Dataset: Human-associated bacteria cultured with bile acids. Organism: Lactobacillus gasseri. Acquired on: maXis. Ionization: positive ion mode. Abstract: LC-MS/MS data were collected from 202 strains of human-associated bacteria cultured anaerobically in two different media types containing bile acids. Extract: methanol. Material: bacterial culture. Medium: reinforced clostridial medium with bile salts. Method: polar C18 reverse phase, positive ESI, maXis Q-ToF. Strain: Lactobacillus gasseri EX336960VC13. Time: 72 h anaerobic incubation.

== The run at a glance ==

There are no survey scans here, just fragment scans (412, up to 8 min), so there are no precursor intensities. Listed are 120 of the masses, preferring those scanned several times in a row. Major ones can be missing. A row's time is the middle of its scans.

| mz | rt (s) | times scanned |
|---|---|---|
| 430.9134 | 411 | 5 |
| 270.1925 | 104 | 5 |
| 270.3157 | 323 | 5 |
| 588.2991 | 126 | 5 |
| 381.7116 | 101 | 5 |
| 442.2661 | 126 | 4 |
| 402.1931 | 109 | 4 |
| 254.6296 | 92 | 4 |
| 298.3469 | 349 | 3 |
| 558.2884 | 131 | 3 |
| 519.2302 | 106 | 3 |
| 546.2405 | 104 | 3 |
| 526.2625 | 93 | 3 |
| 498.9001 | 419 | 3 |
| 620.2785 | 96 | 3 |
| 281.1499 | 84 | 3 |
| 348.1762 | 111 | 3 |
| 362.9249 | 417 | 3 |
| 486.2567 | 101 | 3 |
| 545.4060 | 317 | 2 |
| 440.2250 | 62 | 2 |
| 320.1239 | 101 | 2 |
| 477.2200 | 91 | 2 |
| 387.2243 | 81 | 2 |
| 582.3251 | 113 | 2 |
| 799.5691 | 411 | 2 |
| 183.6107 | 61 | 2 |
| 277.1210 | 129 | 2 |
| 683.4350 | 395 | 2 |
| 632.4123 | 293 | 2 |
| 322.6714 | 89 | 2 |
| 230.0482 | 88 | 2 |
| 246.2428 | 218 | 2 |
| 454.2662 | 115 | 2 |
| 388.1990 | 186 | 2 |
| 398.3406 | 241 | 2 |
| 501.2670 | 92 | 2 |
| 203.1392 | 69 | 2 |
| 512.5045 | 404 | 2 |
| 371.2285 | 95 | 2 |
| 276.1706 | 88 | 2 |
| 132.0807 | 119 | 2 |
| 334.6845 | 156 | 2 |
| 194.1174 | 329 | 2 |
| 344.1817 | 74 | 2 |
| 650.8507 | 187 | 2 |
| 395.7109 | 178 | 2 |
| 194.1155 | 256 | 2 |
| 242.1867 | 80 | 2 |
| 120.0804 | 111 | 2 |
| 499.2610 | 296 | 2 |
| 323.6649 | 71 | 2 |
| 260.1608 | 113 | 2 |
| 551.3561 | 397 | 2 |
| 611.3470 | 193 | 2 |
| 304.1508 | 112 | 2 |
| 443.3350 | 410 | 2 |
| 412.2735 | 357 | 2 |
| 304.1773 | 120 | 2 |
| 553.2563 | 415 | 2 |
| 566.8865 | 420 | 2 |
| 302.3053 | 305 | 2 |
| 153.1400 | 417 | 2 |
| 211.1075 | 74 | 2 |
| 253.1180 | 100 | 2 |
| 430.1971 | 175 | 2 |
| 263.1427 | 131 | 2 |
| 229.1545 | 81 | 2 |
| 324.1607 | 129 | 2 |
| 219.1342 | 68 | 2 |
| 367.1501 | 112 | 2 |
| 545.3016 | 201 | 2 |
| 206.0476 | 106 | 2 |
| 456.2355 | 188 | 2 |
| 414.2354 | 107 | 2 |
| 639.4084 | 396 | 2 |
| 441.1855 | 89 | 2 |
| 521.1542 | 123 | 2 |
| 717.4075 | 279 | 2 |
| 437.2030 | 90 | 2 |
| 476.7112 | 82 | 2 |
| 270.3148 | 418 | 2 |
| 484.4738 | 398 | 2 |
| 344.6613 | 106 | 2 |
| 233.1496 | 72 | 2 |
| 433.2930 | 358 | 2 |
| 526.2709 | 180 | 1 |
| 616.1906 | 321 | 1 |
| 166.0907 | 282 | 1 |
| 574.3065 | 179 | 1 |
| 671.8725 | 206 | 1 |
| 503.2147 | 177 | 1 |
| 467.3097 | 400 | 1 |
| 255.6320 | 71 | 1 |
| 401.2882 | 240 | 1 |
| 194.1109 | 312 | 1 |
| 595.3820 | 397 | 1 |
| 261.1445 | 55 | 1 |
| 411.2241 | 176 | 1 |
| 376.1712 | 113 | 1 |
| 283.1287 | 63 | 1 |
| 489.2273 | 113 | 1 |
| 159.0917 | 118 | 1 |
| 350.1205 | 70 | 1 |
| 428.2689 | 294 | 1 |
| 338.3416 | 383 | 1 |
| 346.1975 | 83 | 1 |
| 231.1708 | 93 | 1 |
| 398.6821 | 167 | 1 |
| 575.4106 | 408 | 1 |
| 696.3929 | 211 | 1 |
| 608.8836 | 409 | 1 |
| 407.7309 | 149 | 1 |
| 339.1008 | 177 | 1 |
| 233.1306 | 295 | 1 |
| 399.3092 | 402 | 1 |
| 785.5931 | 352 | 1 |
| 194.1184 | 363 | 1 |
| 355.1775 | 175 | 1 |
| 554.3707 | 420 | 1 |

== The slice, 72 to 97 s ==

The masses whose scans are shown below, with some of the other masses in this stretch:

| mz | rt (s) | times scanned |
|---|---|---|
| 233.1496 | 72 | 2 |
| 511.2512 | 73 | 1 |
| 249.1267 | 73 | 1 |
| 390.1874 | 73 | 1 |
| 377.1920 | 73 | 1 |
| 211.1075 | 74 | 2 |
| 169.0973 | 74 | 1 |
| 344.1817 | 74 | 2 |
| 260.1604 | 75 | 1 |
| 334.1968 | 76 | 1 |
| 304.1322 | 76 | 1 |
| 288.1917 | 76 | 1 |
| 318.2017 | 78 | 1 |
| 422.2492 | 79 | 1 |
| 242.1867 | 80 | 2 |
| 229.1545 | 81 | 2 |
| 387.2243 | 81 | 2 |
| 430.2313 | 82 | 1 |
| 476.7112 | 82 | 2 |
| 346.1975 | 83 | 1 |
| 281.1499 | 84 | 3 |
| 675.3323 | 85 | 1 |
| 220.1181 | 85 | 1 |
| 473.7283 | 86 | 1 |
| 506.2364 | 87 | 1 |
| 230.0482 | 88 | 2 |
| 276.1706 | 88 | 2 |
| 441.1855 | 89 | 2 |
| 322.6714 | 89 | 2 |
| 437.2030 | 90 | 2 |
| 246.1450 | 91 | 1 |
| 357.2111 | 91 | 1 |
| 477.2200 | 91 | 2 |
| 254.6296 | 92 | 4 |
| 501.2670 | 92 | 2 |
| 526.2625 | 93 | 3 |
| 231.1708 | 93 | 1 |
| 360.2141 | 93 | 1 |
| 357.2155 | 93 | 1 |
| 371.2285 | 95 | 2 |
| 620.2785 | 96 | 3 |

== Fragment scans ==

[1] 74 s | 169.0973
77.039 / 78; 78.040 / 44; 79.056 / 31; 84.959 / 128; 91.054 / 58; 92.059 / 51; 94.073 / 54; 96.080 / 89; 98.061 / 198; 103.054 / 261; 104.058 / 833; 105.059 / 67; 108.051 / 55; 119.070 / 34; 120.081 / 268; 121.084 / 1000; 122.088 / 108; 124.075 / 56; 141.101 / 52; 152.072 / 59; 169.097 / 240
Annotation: Best ion formula, uncertain: C8H13N2O2+.

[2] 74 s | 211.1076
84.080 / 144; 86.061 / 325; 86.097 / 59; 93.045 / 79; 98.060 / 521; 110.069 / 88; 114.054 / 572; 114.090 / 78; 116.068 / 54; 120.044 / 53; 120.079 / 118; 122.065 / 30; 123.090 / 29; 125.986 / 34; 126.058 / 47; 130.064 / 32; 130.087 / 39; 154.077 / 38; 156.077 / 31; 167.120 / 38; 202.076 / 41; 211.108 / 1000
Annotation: Tentatively Cyclic-Pro-hyp, O=C1C2CC(O)CN2C(=O)C2CCCN12 or a related isomer (C10H14N2O3, [M+H]+). Confidence 0.60. Class: Carboxylic acids and derivatives.
Fragment ions: 211.108 C10H15N2O3+ (precursor); 120.044 C7H6NO+; 114.090 C6H12NO+; 114.054 C5H8NO2+; 98.060 C5H8NO+; 93.045 C5H5N2+; 86.097 C5H12N+; 86.061 C4H8NO+; 84.080 C5H10N+

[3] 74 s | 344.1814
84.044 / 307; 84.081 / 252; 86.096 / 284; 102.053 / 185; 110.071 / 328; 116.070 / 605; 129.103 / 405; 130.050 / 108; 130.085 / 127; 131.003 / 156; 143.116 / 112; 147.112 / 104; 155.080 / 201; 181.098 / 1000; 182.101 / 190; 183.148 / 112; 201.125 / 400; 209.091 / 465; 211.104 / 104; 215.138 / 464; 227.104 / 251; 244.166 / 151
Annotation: Ion formula C15H26N3O6+; adduct and structure open. Confidence 1.00.
Fragment ions: 244.166 C11H22N3O3+; 227.104 C10H15N2O4+; 215.138 C10H19N2O3+; 209.091 C10H13N2O3+; 183.148 C10H19N2O+; 147.112 C6H15N2O2+; 130.050 C5H8NO3+; 129.103 C6H13N2O+; 116.070 C5H10NO2+; 110.071 C5H8N3+; 86.096 C5H12N+; 84.081 C5H10N+; 84.044 C4H6NO+

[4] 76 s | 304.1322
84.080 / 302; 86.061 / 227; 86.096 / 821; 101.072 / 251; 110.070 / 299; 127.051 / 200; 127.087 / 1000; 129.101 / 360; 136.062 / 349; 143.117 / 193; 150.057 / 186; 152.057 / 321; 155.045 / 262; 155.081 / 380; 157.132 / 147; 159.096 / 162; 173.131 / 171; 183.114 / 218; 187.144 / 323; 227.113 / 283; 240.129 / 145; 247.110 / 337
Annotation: Best ion formula, uncertain: C12H22N3O4S+. This scan alone may not settle the call. Confidence 0.73.
Structure candidates for C12H21N3O4S [M+H]+, most likely first: Gly-Pro-Met, CSCCC(NC(=O)C1CCCN1C(=O)CN)C(=O)O 0.12; something else 0.88
Fragment ions: 247.110 C10H19N2O3S+; 187.144 C9H19N2O2+; 183.114 C9H15N2O2+; 155.081 C7H11N2O2+; 155.045 C6H7N2O3+; 152.057 C7H8N2O2+•; 143.117 C7H15N2O+; 136.062 C7H8N2O+•; 127.087 C6H11N2O+; 127.051 C5H7N2O2+; 86.096 C5H12N+; 86.061 C4H8NO+; 84.080 C5H10N+

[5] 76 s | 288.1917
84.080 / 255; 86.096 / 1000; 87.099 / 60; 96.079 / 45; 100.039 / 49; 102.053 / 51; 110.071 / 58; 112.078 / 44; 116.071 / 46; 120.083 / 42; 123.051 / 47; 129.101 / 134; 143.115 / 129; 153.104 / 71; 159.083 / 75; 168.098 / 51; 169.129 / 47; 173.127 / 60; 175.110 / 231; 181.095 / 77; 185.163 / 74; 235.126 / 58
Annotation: Likely formula C13H25N3O4 ([M+H]+, ion C13H26N3O4+). Confidence 0.80. Class: Carboxylic acids and derivatives.
Structure candidates for C13H25N3O4 [M+H]+, most likely first: Gly-Ile-Val, CCC(C)C(NC(=O)CN)C(=O)NC(C(=O)O)C(C)C 0.08; Ile-Gly-Val, CCC(C)C(N)C(=O)NCC(=O)NC(C(=O)O)C(C)C 0.06; Ile-Val-Gly, CCC(C)C(N)C(=O)NC(C(=O)NCC(=O)O)C(C)C 0.05; Leu-Gly-Val, CC(C)CC(N)C(=O)NCC(=O)NC(C(=O)O)C(C)C 0.05; CC(C)CC(N)C(=O)NC(C)C(=O)NC(C)(C)C(=O)O (in silico) 0.04; something else 0.72
Fragment ions: 175.110 C10H13N3+•; 173.127 C8H17N2O2+; 168.098 C4H14N3O4+; 129.101 C6H13N2O+; 116.071 C5H10NO2+; 110.071 C5H8N3+; 100.039 C4H6NO2+; 86.096 C5H12N+; 84.080 C5H10N+

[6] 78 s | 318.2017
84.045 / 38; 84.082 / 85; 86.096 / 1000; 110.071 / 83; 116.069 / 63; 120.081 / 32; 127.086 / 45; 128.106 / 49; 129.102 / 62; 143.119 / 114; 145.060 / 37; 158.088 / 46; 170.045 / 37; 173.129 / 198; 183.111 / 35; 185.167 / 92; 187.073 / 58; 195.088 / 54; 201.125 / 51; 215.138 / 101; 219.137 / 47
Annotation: Likely formula C14H27N3O5 ([M+H]+, ion C14H28N3O5+). Confidence 0.86.
Structure candidates for C14H27N3O5 [M+H]+, most likely first: Val-Leu-Ser, CC(C)CC(NC(=O)C(N)C(C)C)C(=O)NC(CO)C(=O)O 0.07; Leu-Ser-Val, CC(C)CC(N)C(=O)NC(CO)C(=O)NC(C(=O)O)C(C)C 0.04; Ser-Leu-Val, CC(C)CC(NC(=O)C(N)CO)C(=O)NC(C(=O)O)C(C)C 0.04; Val-Ile-Ser, CCC(C)C(NC(=O)C(N)C(C)C)C(=O)NC(CO)C(=O)O 0.03; something else 0.82
Fragment ions: 215.138 C10H19N2O3+; 173.129 C8H17N2O2+; 129.102 C6H13N2O+; 127.086 C6H11N2O+; 110.071 C5H8N3+; 86.096 C5H12N+

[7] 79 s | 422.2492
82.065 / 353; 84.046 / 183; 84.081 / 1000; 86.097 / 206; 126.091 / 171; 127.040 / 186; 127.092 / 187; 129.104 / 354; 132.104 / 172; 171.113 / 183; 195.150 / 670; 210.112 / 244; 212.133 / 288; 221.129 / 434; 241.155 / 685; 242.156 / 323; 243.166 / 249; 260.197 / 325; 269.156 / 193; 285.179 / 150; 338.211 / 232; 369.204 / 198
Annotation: Likely formula C18H35N3O8 ([M+H]+, ion C18H36N3O8+). This scan alone may not settle the call. Confidence 0.74.
Fragment ions: 369.204 C18H29N2O6+; 285.179 C14H25N2O4+; 260.197 C12H26N3O3+; 241.155 C12H21N2O3+; 221.129 C12H17N2O2+; 210.112 C11H16NO3+; 171.113 C8H15N2O2+; 127.040 C6H7O3+; 126.091 C7H12NO+; 86.097 C5H12N+; 84.081 C5H10N+; 82.065 C5H8N+

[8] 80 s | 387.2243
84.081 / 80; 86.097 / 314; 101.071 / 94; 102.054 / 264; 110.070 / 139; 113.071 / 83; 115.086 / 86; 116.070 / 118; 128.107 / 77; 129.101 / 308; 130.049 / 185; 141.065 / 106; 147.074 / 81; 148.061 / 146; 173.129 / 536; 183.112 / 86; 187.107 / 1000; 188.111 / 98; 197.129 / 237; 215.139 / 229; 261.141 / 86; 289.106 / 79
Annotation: Best ion formula, uncertain: C17H31N4O6+. Confidence 0.67.
Fragment ions: 215.139 C10H19N2O3+; 197.129 C10H17N2O2+; 187.107 C8H15N2O3+; 183.112 C9H15N2O2+; 173.129 C8H17N2O2+; 148.061 C5H10NO4+; 130.049 C5H8NO3+; 129.101 C6H13N2O+; 128.107 C7H14NO+; 116.070 C5H10NO2+; 115.086 C5H11N2O+; 113.071 C5H9N2O+; 110.070 C5H8N3+; 101.071 C4H9N2O+; 86.097 C5H12N+; 84.081 C5H10N+

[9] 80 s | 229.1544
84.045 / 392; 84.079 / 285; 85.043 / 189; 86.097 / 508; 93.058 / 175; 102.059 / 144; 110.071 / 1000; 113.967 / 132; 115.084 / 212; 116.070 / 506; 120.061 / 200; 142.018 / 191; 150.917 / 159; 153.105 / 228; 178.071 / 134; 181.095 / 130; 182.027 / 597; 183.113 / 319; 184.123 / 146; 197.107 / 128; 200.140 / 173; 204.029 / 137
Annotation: Best ion formula, uncertain: C11H21N2O3+. This scan alone may not settle the call. Some main peaks are unassigned, so the spectrum may be mixed.

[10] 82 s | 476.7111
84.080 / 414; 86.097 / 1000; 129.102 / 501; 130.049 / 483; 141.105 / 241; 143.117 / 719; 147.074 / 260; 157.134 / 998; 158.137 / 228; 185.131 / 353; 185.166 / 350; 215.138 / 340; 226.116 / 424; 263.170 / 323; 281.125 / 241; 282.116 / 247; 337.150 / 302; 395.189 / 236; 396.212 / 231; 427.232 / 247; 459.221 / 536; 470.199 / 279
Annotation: Small ions: 130.049 C5H8NO3+, 86.097 C5H12N+, 84.080 C5H10N+. Formula: undetermined. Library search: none.

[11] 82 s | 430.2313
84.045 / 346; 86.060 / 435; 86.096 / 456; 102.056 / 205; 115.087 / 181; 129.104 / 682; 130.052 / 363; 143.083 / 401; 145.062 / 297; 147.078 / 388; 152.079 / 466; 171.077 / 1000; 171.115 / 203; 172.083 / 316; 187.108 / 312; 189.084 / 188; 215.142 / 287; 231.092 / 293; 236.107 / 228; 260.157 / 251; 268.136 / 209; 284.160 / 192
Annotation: Likely formula C18H31N5O7 ([M+H]+, ion C18H32N5O7+). This scan alone may not settle the call. Confidence 0.89.
Fragment ions: 284.160 C13H22N3O4+; 236.107 C16H14NO+; 231.092 C16H11N2+; 215.142 C15H19O+; 187.108 C8H15N2O3+; 171.077 C7H11N2O3+; 147.078 C8H9N3+•; 130.052 C8H6N2+•; 115.087 C5H11N2O+; 102.056 C4H8NO2+; 86.096 C5H12N+; 86.060 C4H8NO+; 84.045 C4H6NO+

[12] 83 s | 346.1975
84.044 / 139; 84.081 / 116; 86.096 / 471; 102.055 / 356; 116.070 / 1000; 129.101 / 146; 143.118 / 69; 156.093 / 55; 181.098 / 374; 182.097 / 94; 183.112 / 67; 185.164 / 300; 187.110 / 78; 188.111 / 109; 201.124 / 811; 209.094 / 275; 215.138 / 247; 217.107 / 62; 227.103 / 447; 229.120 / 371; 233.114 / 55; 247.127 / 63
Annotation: Likely formula C15H27N3O6 ([M+H]+, ion C15H28N3O6+). Confidence 0.89.
Fragment ions: 233.114 C9H17N2O5+; 229.120 C13H15N3O+•; 227.103 C10H15N2O4+; 217.107 C10H17O5+; 215.138 C10H19N2O3+; 201.124 C9H17N2O3+; 185.164 C10H21N2O+; 183.112 C9H15N2O2+; 182.097 C13H12N+; 181.098 C9H13N2O2+; 143.118 C7H15N2O+; 116.070 C5H10NO2+; 102.055 C4H8NO2+; 86.096 C5H12N+; 84.081 C5H10N+; 84.044 C4H6NO+

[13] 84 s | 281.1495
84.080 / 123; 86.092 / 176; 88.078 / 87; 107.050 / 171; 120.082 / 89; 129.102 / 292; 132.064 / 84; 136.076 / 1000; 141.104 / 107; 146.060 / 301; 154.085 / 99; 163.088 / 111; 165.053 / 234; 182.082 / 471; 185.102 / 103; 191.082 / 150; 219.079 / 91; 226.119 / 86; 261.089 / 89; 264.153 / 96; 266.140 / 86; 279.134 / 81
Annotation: Best ion formula, uncertain: C14H21N2O4+. Confidence 0.58.
Structure candidates, most likely first: CCCC(N)C(=O)NC(Cc1ccc(O)cc1)C(=O)O as [M+H]+ 0.05; CNCCCC(=O)NC(Cc1ccc(O)cc1)C(=O)O as [M+H]+ 0.04; CCC=CC(=O)NC(Cc1ccc(O)cc1)C(=O)O as [M+NH4]+ 0.04; 3-(4-hydroxyphenyl)-2-(pent-4-enoylamino)propanoic acid, C=CCCC(=O)NC(Cc1ccc(O)cc1)C(=O)O as [M+NH4]+ 0.04; something else 0.83
Fragment ions: 191.082 C10H11N2O2+; 146.060 C9H8NO+; 136.076 C8H10NO+; 129.102 C6H13N2O+; 84.080 C5H10N+

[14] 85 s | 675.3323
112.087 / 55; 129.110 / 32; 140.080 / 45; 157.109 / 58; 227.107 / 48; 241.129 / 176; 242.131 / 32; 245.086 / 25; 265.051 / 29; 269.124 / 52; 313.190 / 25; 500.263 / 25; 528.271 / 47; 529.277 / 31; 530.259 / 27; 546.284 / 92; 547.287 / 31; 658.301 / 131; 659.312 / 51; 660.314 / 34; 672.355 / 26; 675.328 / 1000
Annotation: Likely formula C27H46N8O12 ([M+H]+, ion C27H47N8O12+). This scan alone may not settle the call. Confidence 0.80.
Structure candidates for C27H46N8O12 [M+H]+, most likely first: CC(C)CC(NC(=O)C(CCC(=O)O)NC(=O)C(N)CCCN=C(N)N)C(=O)NC(CCC(=O)O)C(=O)NC(CCC(=O)O)C(=O)O 0.12; CCC(C)C(NC(=O)C(CCC(=O)O)NC(=O)C(N)CCCNC(=N)N)C(=O)NC(CCC(=O)O)C(=O)NC(CCC(=O)O)C(=O)O (in silico) 0.03; something else 0.85
Fragment ions: 675.328 C27H47N8O12+ (precursor); 659.312 C27H45N7O12+•; 658.301 C27H44N7O12+; 245.086 C7H17O9+; 227.107 C15H15O2+; 157.109 C6H13N4O+; 112.087 C5H10N3+

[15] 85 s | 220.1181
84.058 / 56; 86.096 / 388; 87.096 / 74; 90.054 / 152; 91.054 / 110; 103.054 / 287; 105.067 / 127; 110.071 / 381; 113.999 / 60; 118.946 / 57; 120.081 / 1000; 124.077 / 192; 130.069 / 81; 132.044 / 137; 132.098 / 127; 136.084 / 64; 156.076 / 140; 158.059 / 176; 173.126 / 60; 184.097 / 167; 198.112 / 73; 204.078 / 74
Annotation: Likely pantothenic acid, CC(C)(CO)C(O)C(=O)NCCC(=O)O (C9H17NO5, [M+H]+). This scan alone may not settle the call. Confidence 0.83.
Structure candidates for C9H17NO5 [M+H]+, most likely first: pantothenic acid, CC(C)(CO)C(O)C(=O)NCCC(=O)O 0.83; something else 0.17
Fragment ions: 184.097 C9H14NO3+; 132.044 C8H6NO+; 120.081 C8H10N+; 103.054 C8H7+; 91.054 C7H7+; 86.096 C5H12N+

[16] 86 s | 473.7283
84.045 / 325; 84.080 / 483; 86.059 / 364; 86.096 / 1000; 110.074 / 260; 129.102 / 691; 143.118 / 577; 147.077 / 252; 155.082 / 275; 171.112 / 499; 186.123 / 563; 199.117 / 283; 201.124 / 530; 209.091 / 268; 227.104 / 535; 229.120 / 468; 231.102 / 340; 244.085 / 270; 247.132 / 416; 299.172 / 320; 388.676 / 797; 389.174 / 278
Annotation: Small ions: 129.102 C6H13N2O+, 86.096 C5H12N+, 86.059 C4H8NO+, 84.045 C4H6NO+. Formula: undetermined. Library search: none.

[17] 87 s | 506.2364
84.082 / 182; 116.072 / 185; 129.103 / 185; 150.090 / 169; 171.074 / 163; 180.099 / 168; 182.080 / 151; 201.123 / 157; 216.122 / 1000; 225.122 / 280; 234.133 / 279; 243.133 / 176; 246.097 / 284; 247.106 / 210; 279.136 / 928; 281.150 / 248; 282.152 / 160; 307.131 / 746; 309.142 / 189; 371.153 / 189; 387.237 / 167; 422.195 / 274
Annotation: Likely formula C21H35N3O11 ([M+H]+, ion C21H36N3O11+). Confidence 0.72.
Structure candidates for C21H35N3O11 [M+H]+, most likely first: CC(C)C(NCC(=O)C(O)C(O)C(O)CO)C(=O)NC(CCC(=O)O)C(=O)N1CCCC1C(=O)O (in silico) 0.13; something else 0.87
Fragment ions: 387.237 C20H35O7+; 281.150 C14H21N2O4+; 246.097 C10H16NO6+; 243.133 C11H19N2O4+; 234.133 C10H20NO5+; 225.122 C11H17N2O3+; 216.122 C10H18NO4+; 201.123 C9H17N2O3+; 182.080 C9H12NO3+; 180.099 C5H14N3O4+; 150.090 C9H12NO+; 129.103 C6H13N2O+; 84.082 C5H10N+

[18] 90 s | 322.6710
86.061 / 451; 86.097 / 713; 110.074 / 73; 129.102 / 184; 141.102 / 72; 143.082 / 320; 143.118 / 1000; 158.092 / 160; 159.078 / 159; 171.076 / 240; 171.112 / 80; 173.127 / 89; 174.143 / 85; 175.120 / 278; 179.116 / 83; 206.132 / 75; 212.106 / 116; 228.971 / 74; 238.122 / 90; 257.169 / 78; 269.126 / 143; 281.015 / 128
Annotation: Small ions: 86.097 C5H12N+. Formula: undetermined. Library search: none.

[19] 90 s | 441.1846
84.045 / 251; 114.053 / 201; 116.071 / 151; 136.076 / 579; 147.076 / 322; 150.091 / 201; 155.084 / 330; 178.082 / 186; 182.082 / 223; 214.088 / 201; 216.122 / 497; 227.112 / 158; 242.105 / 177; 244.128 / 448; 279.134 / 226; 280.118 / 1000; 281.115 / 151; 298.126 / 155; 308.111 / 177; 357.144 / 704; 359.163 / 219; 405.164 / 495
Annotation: Best ion formula, uncertain: C20H29N2O9+. Confidence 0.53.
Structure candidates for C20H28N2O9 [M+H]+, most likely first: O=C(CNC(Cc1ccc(O)cc1)C(=O)N1CCCC1C(=O)O)C(O)C(O)C(O)CO (in silico) 0.08; O=C(O)C1CCCN1C(=O)C(Cc1ccc(O)cc1)NCC1(O)OC(CO)C(O)C1O (in silico) 0.05; something else 0.87
Fragment ions: 405.164 C20H25N2O7+; 357.144 C19H21N2O5+; 308.111 C15H18NO6+; 281.115 C13H17N2O5+; 280.118 C14H18NO5+; 279.134 C14H19N2O4+; 242.105 C14H14N2O2+•; 227.112 C8H19O7+; 216.122 C10H18NO4+; 182.082 C9H12NO3+; 150.091 C9H12NO+; 147.076 C5H11N2O3+; 136.076 C8H10NO+; 116.071 C5H10NO2+; 84.045 C4H6NO+

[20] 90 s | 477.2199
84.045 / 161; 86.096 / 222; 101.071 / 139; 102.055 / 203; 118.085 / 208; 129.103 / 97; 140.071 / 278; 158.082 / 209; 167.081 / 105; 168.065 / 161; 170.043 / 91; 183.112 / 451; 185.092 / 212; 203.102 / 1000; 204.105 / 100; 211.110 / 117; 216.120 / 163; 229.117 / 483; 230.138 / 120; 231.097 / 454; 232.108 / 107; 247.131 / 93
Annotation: Reads as magnesium adduct ion (MgC15H39N3O10S+). Confidence 0.54.

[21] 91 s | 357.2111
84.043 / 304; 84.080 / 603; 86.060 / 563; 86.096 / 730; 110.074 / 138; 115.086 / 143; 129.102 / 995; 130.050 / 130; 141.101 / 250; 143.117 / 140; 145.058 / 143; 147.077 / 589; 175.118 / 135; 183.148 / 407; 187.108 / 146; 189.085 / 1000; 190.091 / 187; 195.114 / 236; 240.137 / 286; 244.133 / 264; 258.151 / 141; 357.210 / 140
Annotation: Best ion formula, uncertain: C16H29N4O5+. This scan alone may not settle the call. Confidence 0.55.
Structure candidates for C16H28N4O5 [M+H]+, most likely first: Ile-Pro-Gln, CCC(C)C(N)C(=O)N1CCCC1C(=O)NC(CCC(N)=O)C(=O)O 0.17; Leu-Pro-Gln, CC(C)CC(N)C(=O)N1CCCC1C(=O)NC(CCC(N)=O)C(=O)O 0.09; something else 0.74
Fragment ions: 357.210 C16H29N4O5+ (precursor); 244.133 C15H18NO2+; 187.108 C8H15N2O3+; 183.148 C10H19N2O+; 175.118 C6H15N4O2+; 147.077 C5H11N2O3+; 141.101 C7H13N2O+; 130.050 C5H8NO3+; 129.102 C6H13N2O+; 115.086 C5H11N2O+; 86.096 C5H12N+; 86.060 C4H8NO+; 84.080 C5H10N+; 84.043 C4H6NO+

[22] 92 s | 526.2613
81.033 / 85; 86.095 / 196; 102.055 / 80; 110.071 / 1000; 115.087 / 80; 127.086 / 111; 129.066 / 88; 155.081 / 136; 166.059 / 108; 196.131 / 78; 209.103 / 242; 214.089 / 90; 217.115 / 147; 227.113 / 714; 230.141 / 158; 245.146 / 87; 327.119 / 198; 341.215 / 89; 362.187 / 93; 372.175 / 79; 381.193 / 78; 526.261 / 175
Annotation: Likely formula C22H35N7O8 ([M+H]+, ion C22H36N7O8+). Confidence 0.91. Class: Polypeptides. This scan alone may not settle the call.
Structure candidates for C22H35N7O8 [M+H]+, most likely first: CCC(C)C(NC(=O)CNC(=O)C(N)CCC(=O)O)C(=O)NC(Cc1cnc[nH]1)C(=O)NC(C)C(=O)O (in silico) 0.12; CC(C)CC(NC(=O)CNC(=O)C(N)CCC(=O)O)C(=O)NC(Cc1cnc[nH]1)C(=O)NC(C)C(=O)O 0.07; something else 0.81
Fragment ions: 526.261 C22H36N7O8+ (precursor); 341.215 C11H29N6O6+; 327.119 C14H19N2O7+; 230.141 C12H16N5+; 196.131 C7H14N7+; 129.066 C5H9N2O2+; 127.086 C6H11N2O+; 115.087 C5H11N2O+; 110.071 C5H8N3+; 102.055 C4H8NO2+; 81.033 C5H5O+

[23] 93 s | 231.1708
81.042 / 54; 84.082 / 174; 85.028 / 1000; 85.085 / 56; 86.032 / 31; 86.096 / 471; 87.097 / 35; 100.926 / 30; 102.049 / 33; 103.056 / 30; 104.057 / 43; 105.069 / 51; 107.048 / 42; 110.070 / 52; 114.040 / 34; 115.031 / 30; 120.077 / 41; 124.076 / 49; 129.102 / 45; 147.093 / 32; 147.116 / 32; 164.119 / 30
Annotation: Likely formula C11H22N2O3 ([M+H]+, ion C11H23N2O3+). Confidence 0.75.
Fragment ions: 129.102 C6H13N2O+; 124.076 C7H10NO+; 105.069 C8H9+; 86.096 C5H12N+; 85.028 C4H5O2+

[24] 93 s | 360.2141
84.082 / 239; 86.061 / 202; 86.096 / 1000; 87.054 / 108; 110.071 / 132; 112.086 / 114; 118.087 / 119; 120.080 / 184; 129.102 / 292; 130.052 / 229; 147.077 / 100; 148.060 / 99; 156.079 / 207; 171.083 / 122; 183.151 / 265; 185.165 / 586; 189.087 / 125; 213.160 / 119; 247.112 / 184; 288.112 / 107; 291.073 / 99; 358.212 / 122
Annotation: Likely formula C16H29N3O6 ([M+H]+, ion C16H30N3O6+). This scan alone may not settle the call. Confidence 0.80.
Structure candidates for C16H29N3O6 [M+H]+, most likely first: Leu-Val-Glu, CC(C)CC(N)C(=O)NC(C(=O)NC(CCC(=O)O)C(=O)O)C(C)C 0.20; Leu-Asp-Leu, CC(C)CC(N)C(=O)NC(CC(=O)O)C(=O)NC(CC(C)C)C(=O)O 0.11; Ile-Val-Glu, CCC(C)C(N)C(=O)NC(C(=O)NC(CCC(=O)O)C(=O)O)C(C)C 0.05; Val-Ile-Glu, CCC(C)C(NC(=O)C(N)C(C)C)C(=O)NC(CCC(=O)O)C(=O)O 0.04; something else 0.60
Fragment ions: 213.160 C11H21N2O2+; 189.087 C7H13N2O4+; 185.165 C10H21N2O+; 148.060 C5H10NO4+; 147.077 C5H11N2O3+; 130.052 C8H6N2+•; 129.102 C6H13N2O+; 118.087 C5H12NO2+; 112.086 C5H10N3+; 110.071 C5H8N3+; 86.096 C5H12N+; 86.061 C4H8NO+; 84.082 C5H10N+

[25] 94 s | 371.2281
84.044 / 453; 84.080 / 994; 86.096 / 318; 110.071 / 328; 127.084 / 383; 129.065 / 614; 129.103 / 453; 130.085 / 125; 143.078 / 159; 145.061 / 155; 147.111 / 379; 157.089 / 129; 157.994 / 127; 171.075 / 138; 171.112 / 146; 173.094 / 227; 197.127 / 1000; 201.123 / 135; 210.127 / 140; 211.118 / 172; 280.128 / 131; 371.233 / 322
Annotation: Ion formula C17H31N4O5+; adduct and structure open. This scan alone may not settle the call. Confidence 0.96.
Fragment ions: 211.118 C9H15N4O2+; 210.127 C15H16N+; 201.123 C9H17N2O3+; 173.094 C10H11N3+•; 171.112 C8H15N2O2+; 157.089 C11H11N+•; 145.061 C5H9N2O3+; 130.085 C6H12NO2+; 129.103 C6H13N2O+; 110.071 C5H8N3+; 86.096 C5H12N+; 84.080 C5H10N+; 84.044 C4H6NO+

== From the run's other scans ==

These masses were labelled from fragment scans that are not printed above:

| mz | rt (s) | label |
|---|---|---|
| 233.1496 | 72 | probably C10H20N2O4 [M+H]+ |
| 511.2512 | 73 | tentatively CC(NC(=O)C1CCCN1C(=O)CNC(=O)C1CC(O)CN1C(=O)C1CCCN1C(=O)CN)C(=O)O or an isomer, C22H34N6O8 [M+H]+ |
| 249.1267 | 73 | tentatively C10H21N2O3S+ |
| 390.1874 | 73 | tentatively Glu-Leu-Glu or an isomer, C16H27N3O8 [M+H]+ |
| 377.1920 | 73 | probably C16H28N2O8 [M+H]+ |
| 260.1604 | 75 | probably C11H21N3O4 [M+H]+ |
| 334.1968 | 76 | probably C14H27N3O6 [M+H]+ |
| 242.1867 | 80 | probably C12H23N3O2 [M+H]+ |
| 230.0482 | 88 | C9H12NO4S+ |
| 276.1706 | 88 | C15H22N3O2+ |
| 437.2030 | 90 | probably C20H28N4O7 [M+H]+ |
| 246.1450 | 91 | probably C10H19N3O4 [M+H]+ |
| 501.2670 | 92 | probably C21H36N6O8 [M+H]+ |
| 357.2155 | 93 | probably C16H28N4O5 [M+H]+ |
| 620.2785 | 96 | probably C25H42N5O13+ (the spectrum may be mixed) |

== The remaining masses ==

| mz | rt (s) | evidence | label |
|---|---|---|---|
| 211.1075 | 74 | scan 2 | tentatively Cyclic-Pro-hyp or an isomer, C10H14N2O3 [M+H]+ |
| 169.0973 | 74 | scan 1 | tentatively C8H13N2O2+ |
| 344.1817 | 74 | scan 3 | C15H26N3O6+ |
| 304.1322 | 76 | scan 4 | tentatively C12H22N3O4S+ |
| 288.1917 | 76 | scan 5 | probably C13H25N3O4 [M+H]+ |
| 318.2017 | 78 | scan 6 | probably C14H27N3O5 [M+H]+ |
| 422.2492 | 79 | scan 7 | probably C18H35N3O8 [M+H]+ |
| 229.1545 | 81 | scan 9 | tentatively C11H21N2O3+ (the spectrum may be mixed) |
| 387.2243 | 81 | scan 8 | tentatively C17H31N4O6+ |
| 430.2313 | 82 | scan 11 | probably C18H31N5O7 [M+H]+ |
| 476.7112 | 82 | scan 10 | unlabelled |
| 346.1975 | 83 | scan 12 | probably C15H27N3O6 [M+H]+ |
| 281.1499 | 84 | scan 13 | tentatively C14H21N2O4+ |
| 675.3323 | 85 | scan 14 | probably C27H46N8O12 [M+H]+ |
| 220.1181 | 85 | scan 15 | likely pantothenic acid, C9H17NO5 [M+H]+ |
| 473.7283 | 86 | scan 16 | unlabelled |
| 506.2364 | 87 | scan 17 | probably C21H35N3O11 [M+H]+ |
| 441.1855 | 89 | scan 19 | tentatively C20H29N2O9+ |
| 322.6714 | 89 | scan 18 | unlabelled |
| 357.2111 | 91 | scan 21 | tentatively C16H29N4O5+ |
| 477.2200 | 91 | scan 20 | probably a magnesium adduct ion |
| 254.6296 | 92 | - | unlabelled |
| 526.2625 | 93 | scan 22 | probably C22H35N7O8 [M+H]+ |
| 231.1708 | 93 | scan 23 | probably C11H22N2O3 [M+H]+ |
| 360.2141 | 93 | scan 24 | probably C16H29N3O6 [M+H]+ |
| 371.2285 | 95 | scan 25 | probably C17H31N4O5+ |